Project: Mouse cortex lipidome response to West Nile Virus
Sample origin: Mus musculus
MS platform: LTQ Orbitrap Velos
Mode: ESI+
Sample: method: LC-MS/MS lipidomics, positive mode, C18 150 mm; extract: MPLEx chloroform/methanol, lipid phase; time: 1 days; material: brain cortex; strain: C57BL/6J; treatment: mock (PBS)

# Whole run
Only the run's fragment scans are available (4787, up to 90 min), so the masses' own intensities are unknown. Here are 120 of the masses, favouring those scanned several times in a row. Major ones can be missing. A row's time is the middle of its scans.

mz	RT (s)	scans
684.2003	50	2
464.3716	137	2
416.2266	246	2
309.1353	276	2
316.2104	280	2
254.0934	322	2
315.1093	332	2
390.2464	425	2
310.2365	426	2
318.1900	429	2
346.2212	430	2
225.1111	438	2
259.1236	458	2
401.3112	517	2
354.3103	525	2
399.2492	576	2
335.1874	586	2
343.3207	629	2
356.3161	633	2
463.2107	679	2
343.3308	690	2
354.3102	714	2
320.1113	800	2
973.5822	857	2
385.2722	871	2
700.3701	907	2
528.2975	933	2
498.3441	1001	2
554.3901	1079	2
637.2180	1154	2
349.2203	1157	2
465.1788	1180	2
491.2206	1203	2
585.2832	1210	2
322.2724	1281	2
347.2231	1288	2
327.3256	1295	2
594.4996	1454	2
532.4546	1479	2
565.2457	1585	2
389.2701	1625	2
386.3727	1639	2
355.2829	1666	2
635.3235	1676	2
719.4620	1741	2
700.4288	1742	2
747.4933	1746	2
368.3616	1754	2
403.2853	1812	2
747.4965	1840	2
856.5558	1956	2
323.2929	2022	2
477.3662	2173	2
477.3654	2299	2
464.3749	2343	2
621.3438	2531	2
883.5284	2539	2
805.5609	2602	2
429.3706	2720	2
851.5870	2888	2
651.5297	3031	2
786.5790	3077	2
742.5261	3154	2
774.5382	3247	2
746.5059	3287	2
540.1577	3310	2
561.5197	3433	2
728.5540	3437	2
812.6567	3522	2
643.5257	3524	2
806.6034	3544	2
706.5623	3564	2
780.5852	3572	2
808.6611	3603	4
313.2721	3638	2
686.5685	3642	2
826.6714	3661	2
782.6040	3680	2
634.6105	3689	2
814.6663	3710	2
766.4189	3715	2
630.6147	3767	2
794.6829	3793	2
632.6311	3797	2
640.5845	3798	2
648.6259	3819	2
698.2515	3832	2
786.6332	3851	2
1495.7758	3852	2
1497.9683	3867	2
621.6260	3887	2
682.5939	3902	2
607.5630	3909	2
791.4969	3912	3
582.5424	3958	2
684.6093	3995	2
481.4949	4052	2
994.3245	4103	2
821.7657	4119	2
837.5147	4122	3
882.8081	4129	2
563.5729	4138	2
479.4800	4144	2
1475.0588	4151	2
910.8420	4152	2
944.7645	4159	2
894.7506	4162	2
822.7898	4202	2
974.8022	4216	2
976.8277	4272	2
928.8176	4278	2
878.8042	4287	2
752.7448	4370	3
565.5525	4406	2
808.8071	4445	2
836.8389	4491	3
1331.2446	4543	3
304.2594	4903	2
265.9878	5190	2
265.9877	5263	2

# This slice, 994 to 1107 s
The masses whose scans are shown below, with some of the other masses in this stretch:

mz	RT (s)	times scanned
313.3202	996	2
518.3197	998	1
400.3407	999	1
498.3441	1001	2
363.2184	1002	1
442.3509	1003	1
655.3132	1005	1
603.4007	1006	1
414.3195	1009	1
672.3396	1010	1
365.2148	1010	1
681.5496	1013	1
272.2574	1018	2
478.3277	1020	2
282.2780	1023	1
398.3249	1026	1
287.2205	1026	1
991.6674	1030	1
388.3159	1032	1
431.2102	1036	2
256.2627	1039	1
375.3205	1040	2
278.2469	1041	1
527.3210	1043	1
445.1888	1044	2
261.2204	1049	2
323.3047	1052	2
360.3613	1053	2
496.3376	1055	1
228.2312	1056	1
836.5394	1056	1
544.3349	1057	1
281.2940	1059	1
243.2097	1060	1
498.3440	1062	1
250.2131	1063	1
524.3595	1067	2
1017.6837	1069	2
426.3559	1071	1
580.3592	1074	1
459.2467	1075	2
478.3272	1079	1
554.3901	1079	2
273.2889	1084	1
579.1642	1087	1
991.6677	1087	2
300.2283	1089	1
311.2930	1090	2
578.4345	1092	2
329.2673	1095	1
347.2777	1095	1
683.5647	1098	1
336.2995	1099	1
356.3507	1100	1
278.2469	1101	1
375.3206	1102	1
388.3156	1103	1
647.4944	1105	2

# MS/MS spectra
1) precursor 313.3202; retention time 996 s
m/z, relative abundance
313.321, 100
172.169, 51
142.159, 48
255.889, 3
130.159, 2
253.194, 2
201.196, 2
Likely formula C19H40N2O ([M+H]+, ion C19H41N2O+). Class: Carboxylic acids and derivatives.
Chance of each structure for C19H40N2O [M+H]+:
  CCCCCCCCNCCC(=O)NCCCCCCCC (in silico): 0.10
  none of these: 0.90
Fragment ions:
  m/z 130.159 C8H20N+
  m/z 142.159 C9H20N+
  m/z 172.169 C10H22NO+
  m/z 313.321 C19H41N2O+ (precursor)

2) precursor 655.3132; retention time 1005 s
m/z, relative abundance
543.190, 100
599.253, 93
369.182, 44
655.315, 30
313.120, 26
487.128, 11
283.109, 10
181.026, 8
Neutral losses: C4H8 to 599.253. Candidate ion formulas, none certain: C40H44N2NaO5+, score 0.19.

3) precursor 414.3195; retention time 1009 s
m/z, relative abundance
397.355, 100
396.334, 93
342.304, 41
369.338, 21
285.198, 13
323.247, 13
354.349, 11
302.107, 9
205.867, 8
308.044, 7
Best ion formula, uncertain: C23H44NO5+. A better scan would help confirm this. Much of the strong signal is not assigned to this ion.

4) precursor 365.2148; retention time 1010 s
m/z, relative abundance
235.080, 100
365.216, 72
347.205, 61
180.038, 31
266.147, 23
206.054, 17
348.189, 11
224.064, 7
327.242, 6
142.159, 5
Neutral losses: NH3 to 348.189, H2O to 347.205. By mass alone: 142.159 C9H20N+. Candidate ion formulas, none certain: C16H30N4NaO4+, score 0.43.

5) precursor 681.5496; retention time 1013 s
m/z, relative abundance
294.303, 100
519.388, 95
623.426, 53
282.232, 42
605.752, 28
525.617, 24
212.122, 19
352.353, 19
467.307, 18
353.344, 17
Unknown.

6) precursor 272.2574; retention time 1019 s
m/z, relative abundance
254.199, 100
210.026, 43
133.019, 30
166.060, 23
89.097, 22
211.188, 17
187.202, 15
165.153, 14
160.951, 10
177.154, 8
Best ion formula, uncertain: C16H34NO2+. Much of the strong signal is not assigned to this ion.

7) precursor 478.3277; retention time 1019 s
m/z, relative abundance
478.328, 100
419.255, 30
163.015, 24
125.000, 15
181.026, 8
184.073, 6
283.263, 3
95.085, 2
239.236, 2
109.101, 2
Likely the lipid LPC O-16:2 (C24H48NO6P, [M+H]+).
Fragment ions:
  m/z 95.085 C7H11+
  m/z 109.101 C8H13+
  m/z 125.000 C2H6O4P+
  m/z 163.015 C5H8O4P+
  m/z 181.026 C5H10O5P+
  m/z 184.073 C5H15NO4P+
  m/z 239.236 C16H31O+
  m/z 283.263 C18H35O2+
  m/z 419.255 C21H40O6P+ (C3H9N lost)
  m/z 478.328 C24H49NO6P+ (precursor)

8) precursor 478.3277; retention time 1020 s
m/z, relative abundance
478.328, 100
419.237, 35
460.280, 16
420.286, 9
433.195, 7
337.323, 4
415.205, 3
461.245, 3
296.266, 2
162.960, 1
Ion formula C24H49NO6P+; adduct and structure open. A better scan would help confirm this.

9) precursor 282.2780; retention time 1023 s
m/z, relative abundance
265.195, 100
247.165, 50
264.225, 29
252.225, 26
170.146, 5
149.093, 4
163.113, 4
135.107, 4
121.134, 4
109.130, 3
Best ion formula, uncertain: C18H36NO+. Much of the strong signal is not assigned to this ion.

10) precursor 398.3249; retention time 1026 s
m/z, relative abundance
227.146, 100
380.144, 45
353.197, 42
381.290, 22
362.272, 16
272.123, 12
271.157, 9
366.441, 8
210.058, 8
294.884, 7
Best ion formula, uncertain: C23H44NO4+. A better scan would help confirm this. Much of the strong signal is not assigned to this ion.

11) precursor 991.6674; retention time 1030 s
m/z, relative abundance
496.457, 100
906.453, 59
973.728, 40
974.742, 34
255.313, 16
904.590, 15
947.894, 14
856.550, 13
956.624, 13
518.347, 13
Best ion formula, uncertain: C48H101N2O14P2+. Another ion of the same compound would help confirm this.

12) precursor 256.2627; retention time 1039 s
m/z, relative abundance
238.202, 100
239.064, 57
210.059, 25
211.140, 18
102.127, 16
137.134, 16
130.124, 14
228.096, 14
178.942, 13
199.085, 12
Best ion formula, uncertain: C16H34NO+. A better scan would help confirm this. Much of the strong signal is not assigned to this ion.

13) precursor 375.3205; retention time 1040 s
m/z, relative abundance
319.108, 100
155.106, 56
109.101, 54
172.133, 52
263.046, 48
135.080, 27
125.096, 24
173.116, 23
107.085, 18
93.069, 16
By mass alone: 135.080 C9H11O+, 109.101 C8H13+, 107.085 C8H11+, 93.069 C7H9+.

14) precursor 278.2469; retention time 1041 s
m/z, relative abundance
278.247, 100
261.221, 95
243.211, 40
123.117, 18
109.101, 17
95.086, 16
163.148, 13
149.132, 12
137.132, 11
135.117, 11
Ion formula C18H32NO+; adduct and structure open.
Fragment ions:
  m/z 95.086 C7H11+
  m/z 109.101 C8H13+
  m/z 123.117 C9H15+
  m/z 135.117 C10H15+
  m/z 137.132 C10H17+
  m/z 149.132 C11H17+
  m/z 163.148 C12H19+
  m/z 243.211 C18H27+ (H2O + NH3 lost)
  m/z 261.221 C18H29O+ (NH3 lost)
  m/z 278.247 C18H32NO+ (precursor)

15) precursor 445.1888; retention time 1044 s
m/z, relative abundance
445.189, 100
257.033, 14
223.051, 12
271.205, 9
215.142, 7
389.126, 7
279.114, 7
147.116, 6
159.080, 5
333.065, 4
Neutral losses: C4H8 to 389.126. By mass alone: 147.116 C11H15+.

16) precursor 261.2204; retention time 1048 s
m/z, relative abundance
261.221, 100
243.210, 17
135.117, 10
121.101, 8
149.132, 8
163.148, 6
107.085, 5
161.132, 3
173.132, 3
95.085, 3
Ion formula C18H29O+; adduct and structure open.
Fragment ions:
  m/z 95.085 C7H11+
  m/z 107.085 C8H11+
  m/z 121.101 C9H13+
  m/z 135.117 C10H15+
  m/z 149.132 C11H17+
  m/z 161.132 C12H17+
  m/z 163.148 C12H19+ (C6H10O lost)
  m/z 173.132 C13H17+ (C5H12O lost)
  m/z 243.210 C18H27+ (H2O lost)
  m/z 261.221 C18H29O+ (precursor)

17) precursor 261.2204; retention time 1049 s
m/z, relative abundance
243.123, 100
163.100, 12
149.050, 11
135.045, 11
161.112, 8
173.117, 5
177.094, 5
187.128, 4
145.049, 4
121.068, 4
Ion formula C18H29O+; adduct and structure open. A better scan would help confirm this. Much of the strong signal is not assigned to this ion.

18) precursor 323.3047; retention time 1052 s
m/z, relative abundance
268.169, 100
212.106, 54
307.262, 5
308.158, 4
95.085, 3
Best ion formula, uncertain: C20H39N2O+. A better scan would help confirm this. Much of the strong signal is not assigned to this ion.

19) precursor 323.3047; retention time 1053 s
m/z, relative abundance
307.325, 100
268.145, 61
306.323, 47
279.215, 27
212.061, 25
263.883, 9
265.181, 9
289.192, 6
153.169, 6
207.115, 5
Best ion formula, uncertain: C20H39N2O+. A better scan would help confirm this. Much of the strong signal is not assigned to this ion.

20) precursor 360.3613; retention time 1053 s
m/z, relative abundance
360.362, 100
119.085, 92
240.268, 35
[M]+ of C25H46N; a weak lead is (4-ethylphenyl)methyl-dimethyl-tetradecylazanium, CCCCCCCCCCCCCC[N+](C)(C)Cc1ccc(CC)cc1 or something close to it.
Chance of each structure for C25H46N [M]+:
  (4-ethylphenyl)methyl-dimethyl-tetradecylazanium, CCCCCCCCCCCCCC[N+](C)(C)Cc1ccc(CC)cc1: 0.37
  none of these: 0.63
Fragment ions:
  m/z 119.085 C9H11+
  m/z 240.268 C16H34N+
  m/z 360.362 C25H46N+ (precursor)

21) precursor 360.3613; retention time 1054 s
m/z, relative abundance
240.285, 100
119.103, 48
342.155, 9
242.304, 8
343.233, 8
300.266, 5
Ion formula C25H46N+; adduct and structure open. A better scan would help confirm this. Much of the strong signal is not assigned to this ion.

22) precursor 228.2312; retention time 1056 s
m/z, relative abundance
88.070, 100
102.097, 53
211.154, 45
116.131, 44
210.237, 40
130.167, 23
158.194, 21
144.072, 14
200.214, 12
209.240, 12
Best ion formula, uncertain: C14H30NO+. A better scan would help confirm this. Much of the strong signal is not assigned to this ion.

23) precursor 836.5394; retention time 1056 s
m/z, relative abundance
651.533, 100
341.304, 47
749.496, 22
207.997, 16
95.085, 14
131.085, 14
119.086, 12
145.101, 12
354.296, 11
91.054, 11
Level 3: PS 40:6 | C46H78NO10P | [M+H]+. Only the total of carbons and double bonds is known.
Fragment ions:
  m/z 91.054 C7H7+
  m/z 95.085 C7H11+
  m/z 119.086 C9H11+
  m/z 131.085 C10H11+
  m/z 145.101 C11H13+
  m/z 341.304 C21H41O3+

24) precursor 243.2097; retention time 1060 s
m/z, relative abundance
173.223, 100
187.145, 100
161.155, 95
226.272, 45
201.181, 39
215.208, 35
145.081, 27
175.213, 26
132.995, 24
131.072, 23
Best ion formula, uncertain: C18H27+. A better scan would help confirm this. Much of the strong signal is not assigned to this ion.

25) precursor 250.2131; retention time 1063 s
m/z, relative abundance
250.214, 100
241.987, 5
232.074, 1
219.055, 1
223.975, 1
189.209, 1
Best ion formula, uncertain: C14H29NNaO+. Another ion of the same compound would help confirm this.

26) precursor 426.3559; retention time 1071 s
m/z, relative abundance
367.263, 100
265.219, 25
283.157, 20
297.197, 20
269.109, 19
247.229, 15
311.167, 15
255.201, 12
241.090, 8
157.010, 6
Best ion formula, uncertain: C25H48NO4+. A better scan would help confirm this.

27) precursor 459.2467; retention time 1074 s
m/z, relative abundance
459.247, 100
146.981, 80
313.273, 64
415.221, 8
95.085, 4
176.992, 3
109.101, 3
[M+Na]+ of C21H41O7P; a weak lead is C=COP(=O)(O)OCC(O)COC(=O)CCCCCCCCCCCCCCC or something close to it.
Chance of each structure for C21H41O7P [M+Na]+:
  C=COP(=O)(O)OCC(O)COC(=O)CCCCCCCCCCCCCCC: 0.25
  CCCCCCCCCCCCCCCC(=O)OCC(O)COP1(=O)OCCO1 (in silico): 0.10
  none of these: 0.65
Fragment ions:
  m/z 95.085 C7H11+
  m/z 146.981 C2H5NaO4P+
  m/z 313.273 C19H37O3+
  m/z 415.221 C19H37NaO6P+ (C2H4O lost)
  m/z 459.247 C21H41NaO7P+ (precursor)

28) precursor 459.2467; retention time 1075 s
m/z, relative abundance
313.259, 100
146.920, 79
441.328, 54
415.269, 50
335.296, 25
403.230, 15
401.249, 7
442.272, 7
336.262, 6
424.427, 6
Best ion formula, uncertain: C21H41NaO7P+. A better scan would help confirm this.

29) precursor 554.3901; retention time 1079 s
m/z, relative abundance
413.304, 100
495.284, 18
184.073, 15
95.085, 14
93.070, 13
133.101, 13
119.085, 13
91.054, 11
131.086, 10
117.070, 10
By mass alone: 133.101 C10H13+, 131.086 C10H11+, 119.085 C9H11+, 117.070 C9H9+, 95.085 C7H11+, 93.070 C7H9+, 91.054 C7H7+.

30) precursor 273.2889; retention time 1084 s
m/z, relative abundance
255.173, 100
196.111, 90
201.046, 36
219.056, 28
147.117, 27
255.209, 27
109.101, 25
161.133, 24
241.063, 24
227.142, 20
Unassigned.

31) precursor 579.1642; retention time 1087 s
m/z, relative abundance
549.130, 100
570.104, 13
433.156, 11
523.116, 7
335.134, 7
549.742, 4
Candidate ion formulas, none certain: C22H31N2O16+, score 0.15.

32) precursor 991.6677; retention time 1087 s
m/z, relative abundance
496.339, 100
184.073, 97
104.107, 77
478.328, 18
Ion formula C48H101N2O14P2+; adduct and structure open. Class: Glycerophospholipids.
Fragment ions:
  m/z 104.107 C5H14NO+
  m/z 184.073 C5H15NO4P+

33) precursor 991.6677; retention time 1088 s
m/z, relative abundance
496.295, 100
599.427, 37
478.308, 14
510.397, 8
Ion formula C48H101N2O14P2+; adduct and structure open. A better scan would help confirm this.

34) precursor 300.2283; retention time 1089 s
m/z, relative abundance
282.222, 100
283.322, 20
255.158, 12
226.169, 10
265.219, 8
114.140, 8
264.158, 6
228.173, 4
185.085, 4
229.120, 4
Ion formula C18H31NNaO+; adduct and structure open. Another ion of the same compound would help confirm this.

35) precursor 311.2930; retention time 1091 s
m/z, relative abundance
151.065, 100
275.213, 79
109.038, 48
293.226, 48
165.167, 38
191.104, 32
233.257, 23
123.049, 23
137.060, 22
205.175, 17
Best ion formula, uncertain: C20H39O2+. Much of the strong signal is not assigned to this ion.

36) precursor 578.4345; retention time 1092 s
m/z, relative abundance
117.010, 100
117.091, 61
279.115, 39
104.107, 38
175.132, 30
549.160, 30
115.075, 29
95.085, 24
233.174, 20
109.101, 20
By mass alone: 117.091 C6H13O2+, 115.075 C6H11O2+, 109.101 C8H13+, 104.107 C5H14NO+, 95.085 C7H11+.

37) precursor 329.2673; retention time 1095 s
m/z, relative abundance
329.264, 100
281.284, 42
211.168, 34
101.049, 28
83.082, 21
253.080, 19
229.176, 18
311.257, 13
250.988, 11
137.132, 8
Neutral losses: H2O to 311.257. By mass alone: 137.132 C10H17+.

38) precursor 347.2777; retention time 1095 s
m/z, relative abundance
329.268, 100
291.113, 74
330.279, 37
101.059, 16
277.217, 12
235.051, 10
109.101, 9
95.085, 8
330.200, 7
Best ion formula, uncertain: C19H39O5+. Another ion of the same compound would help confirm this.
Fragment ions:
  m/z 95.085 C7H11+
  m/z 101.059 C5H9O2+
  m/z 109.101 C8H13+
  m/z 277.217 C18H29O2+
  m/z 329.268 C19H37O4+ (H2O lost)

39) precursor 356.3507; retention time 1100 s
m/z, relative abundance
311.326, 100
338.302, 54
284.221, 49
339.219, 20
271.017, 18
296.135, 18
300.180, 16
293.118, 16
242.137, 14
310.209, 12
Best ion formula, uncertain: C22H46NO2+. Much of the strong signal is not assigned to this ion.

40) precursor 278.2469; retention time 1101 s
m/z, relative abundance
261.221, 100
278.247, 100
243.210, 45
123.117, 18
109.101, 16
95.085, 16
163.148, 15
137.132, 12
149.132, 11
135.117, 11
Ion formula C18H32NO+; adduct and structure open.
Fragment ions:
  m/z 95.085 C7H11+
  m/z 109.101 C8H13+
  m/z 123.117 C9H15+
  m/z 135.117 C10H15+
  m/z 137.132 C10H17+
  m/z 149.132 C11H17+
  m/z 163.148 C12H19+
  m/z 243.210 C18H27+ (H2O + NH3 lost)
  m/z 261.221 C18H29O+ (NH3 lost)
  m/z 278.247 C18H32NO+ (precursor)

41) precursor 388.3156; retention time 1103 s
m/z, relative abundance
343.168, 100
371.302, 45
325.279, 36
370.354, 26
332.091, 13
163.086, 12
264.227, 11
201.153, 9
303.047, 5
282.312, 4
Best ion formula, uncertain: C20H42N3O4+. A better scan would help confirm this. Much of the strong signal is not assigned to this ion.

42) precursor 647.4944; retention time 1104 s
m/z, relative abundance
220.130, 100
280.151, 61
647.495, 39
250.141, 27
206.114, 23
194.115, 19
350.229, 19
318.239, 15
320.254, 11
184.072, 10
Likely formula C36H68N2O6 ([M+Na]+, ion C36H68N2NaO6+).
Fragment ions:
  m/z 194.115 C9H17NNaO2+
  m/z 206.114 C10H17NNaO2+
  m/z 220.130 C11H19NNaO2+
  m/z 250.141 C12H21NNaO3+
  m/z 280.151 C13H23NNaO4+
  m/z 318.239 C18H33NNaO2+
  m/z 320.254 C18H35NNaO2+
  m/z 350.229 C18H33NNaO4+
  m/z 647.495 C36H68N2NaO6+ (precursor)

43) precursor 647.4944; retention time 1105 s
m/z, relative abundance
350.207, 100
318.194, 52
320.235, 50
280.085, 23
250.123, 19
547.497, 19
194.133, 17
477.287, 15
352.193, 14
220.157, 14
Likely formula C36H68N2O6 ([M+Na]+, ion C36H68N2NaO6+). A better scan would help confirm this.
Fragment ions:
  m/z 220.157 C13H20N2O+•
  m/z 250.123 C17H16NO+
  m/z 547.497 C35H65NO3+•

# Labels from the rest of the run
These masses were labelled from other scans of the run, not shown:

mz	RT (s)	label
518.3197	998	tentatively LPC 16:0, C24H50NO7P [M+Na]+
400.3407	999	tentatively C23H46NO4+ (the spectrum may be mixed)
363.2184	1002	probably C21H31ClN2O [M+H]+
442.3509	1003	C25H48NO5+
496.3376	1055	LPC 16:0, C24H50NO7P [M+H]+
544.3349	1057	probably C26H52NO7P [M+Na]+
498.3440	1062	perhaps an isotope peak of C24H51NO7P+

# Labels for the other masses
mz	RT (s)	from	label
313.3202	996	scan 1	probably C19H40N2O [M+H]+
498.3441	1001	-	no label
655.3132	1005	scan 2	no label
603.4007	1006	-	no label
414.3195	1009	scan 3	tentatively C23H44NO5+ (the spectrum may be mixed)
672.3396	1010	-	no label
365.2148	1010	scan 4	no label
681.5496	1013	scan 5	no label
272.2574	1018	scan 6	tentatively C16H34NO2+ (the spectrum may be mixed)
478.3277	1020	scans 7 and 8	likely LPC O-16:2, C24H48NO6P [M+H]+
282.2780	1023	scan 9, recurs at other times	tentatively C18H36NO+ (the spectrum may be mixed) (perhaps background, or a peak's tail)
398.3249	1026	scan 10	tentatively C23H44NO4+ (the spectrum may be mixed)
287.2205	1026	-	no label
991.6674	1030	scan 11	tentatively C48H101N2O14P2+
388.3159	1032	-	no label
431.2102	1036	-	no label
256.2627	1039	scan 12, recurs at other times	tentatively C16H34NO+ (the spectrum may be mixed) (perhaps background, or a peak's tail)
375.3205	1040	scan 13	no label
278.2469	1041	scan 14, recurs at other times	C18H32NO+ (perhaps background, or a peak's tail)
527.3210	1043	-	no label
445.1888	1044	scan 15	no label
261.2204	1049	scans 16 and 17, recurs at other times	C18H29O+ (perhaps background, or a peak's tail)
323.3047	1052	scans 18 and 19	tentatively C20H39N2O+ (the spectrum may be mixed)
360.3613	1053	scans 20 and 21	tentatively (4-ethylphenyl)methyl-dimethyl-tetradecylazanium or an isomer, C25H46N [M]+, usually a lab contaminant
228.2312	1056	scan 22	tentatively C14H30NO+ (the spectrum may be mixed)
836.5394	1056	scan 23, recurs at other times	PS 40:6, C46H78NO10P [M+H]+ (perhaps background, or a peak's tail)
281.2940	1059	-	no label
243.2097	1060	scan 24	tentatively C18H27+ (the spectrum may be mixed)
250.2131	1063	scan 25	tentatively C14H29NNaO+
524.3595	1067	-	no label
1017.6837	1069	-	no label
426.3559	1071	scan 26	tentatively C25H48NO4+
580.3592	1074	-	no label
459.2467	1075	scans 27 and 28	tentatively C=COP(=O)(O)OCC(O)COC(=O)CCCCCCCCCCCCCCC or an isomer, C21H41O7P [M+Na]+
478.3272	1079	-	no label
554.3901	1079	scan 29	no label
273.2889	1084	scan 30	no label
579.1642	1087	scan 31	no label
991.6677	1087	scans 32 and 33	C48H101N2O14P2+
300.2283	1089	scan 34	probably C18H31NNaO+
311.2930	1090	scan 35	tentatively C20H39O2+ (the spectrum may be mixed)
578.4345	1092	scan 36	no label
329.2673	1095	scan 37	no label
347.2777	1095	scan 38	tentatively C19H39O5+
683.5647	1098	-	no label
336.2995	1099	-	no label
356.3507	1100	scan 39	tentatively C22H46NO2+ (the spectrum may be mixed)
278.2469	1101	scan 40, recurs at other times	C18H32NO+ (perhaps background, or a peak's tail)
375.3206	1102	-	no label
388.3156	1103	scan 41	tentatively C20H42N3O4+ (the spectrum may be mixed)
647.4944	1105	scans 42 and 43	probably C36H68N2O6 [M+Na]+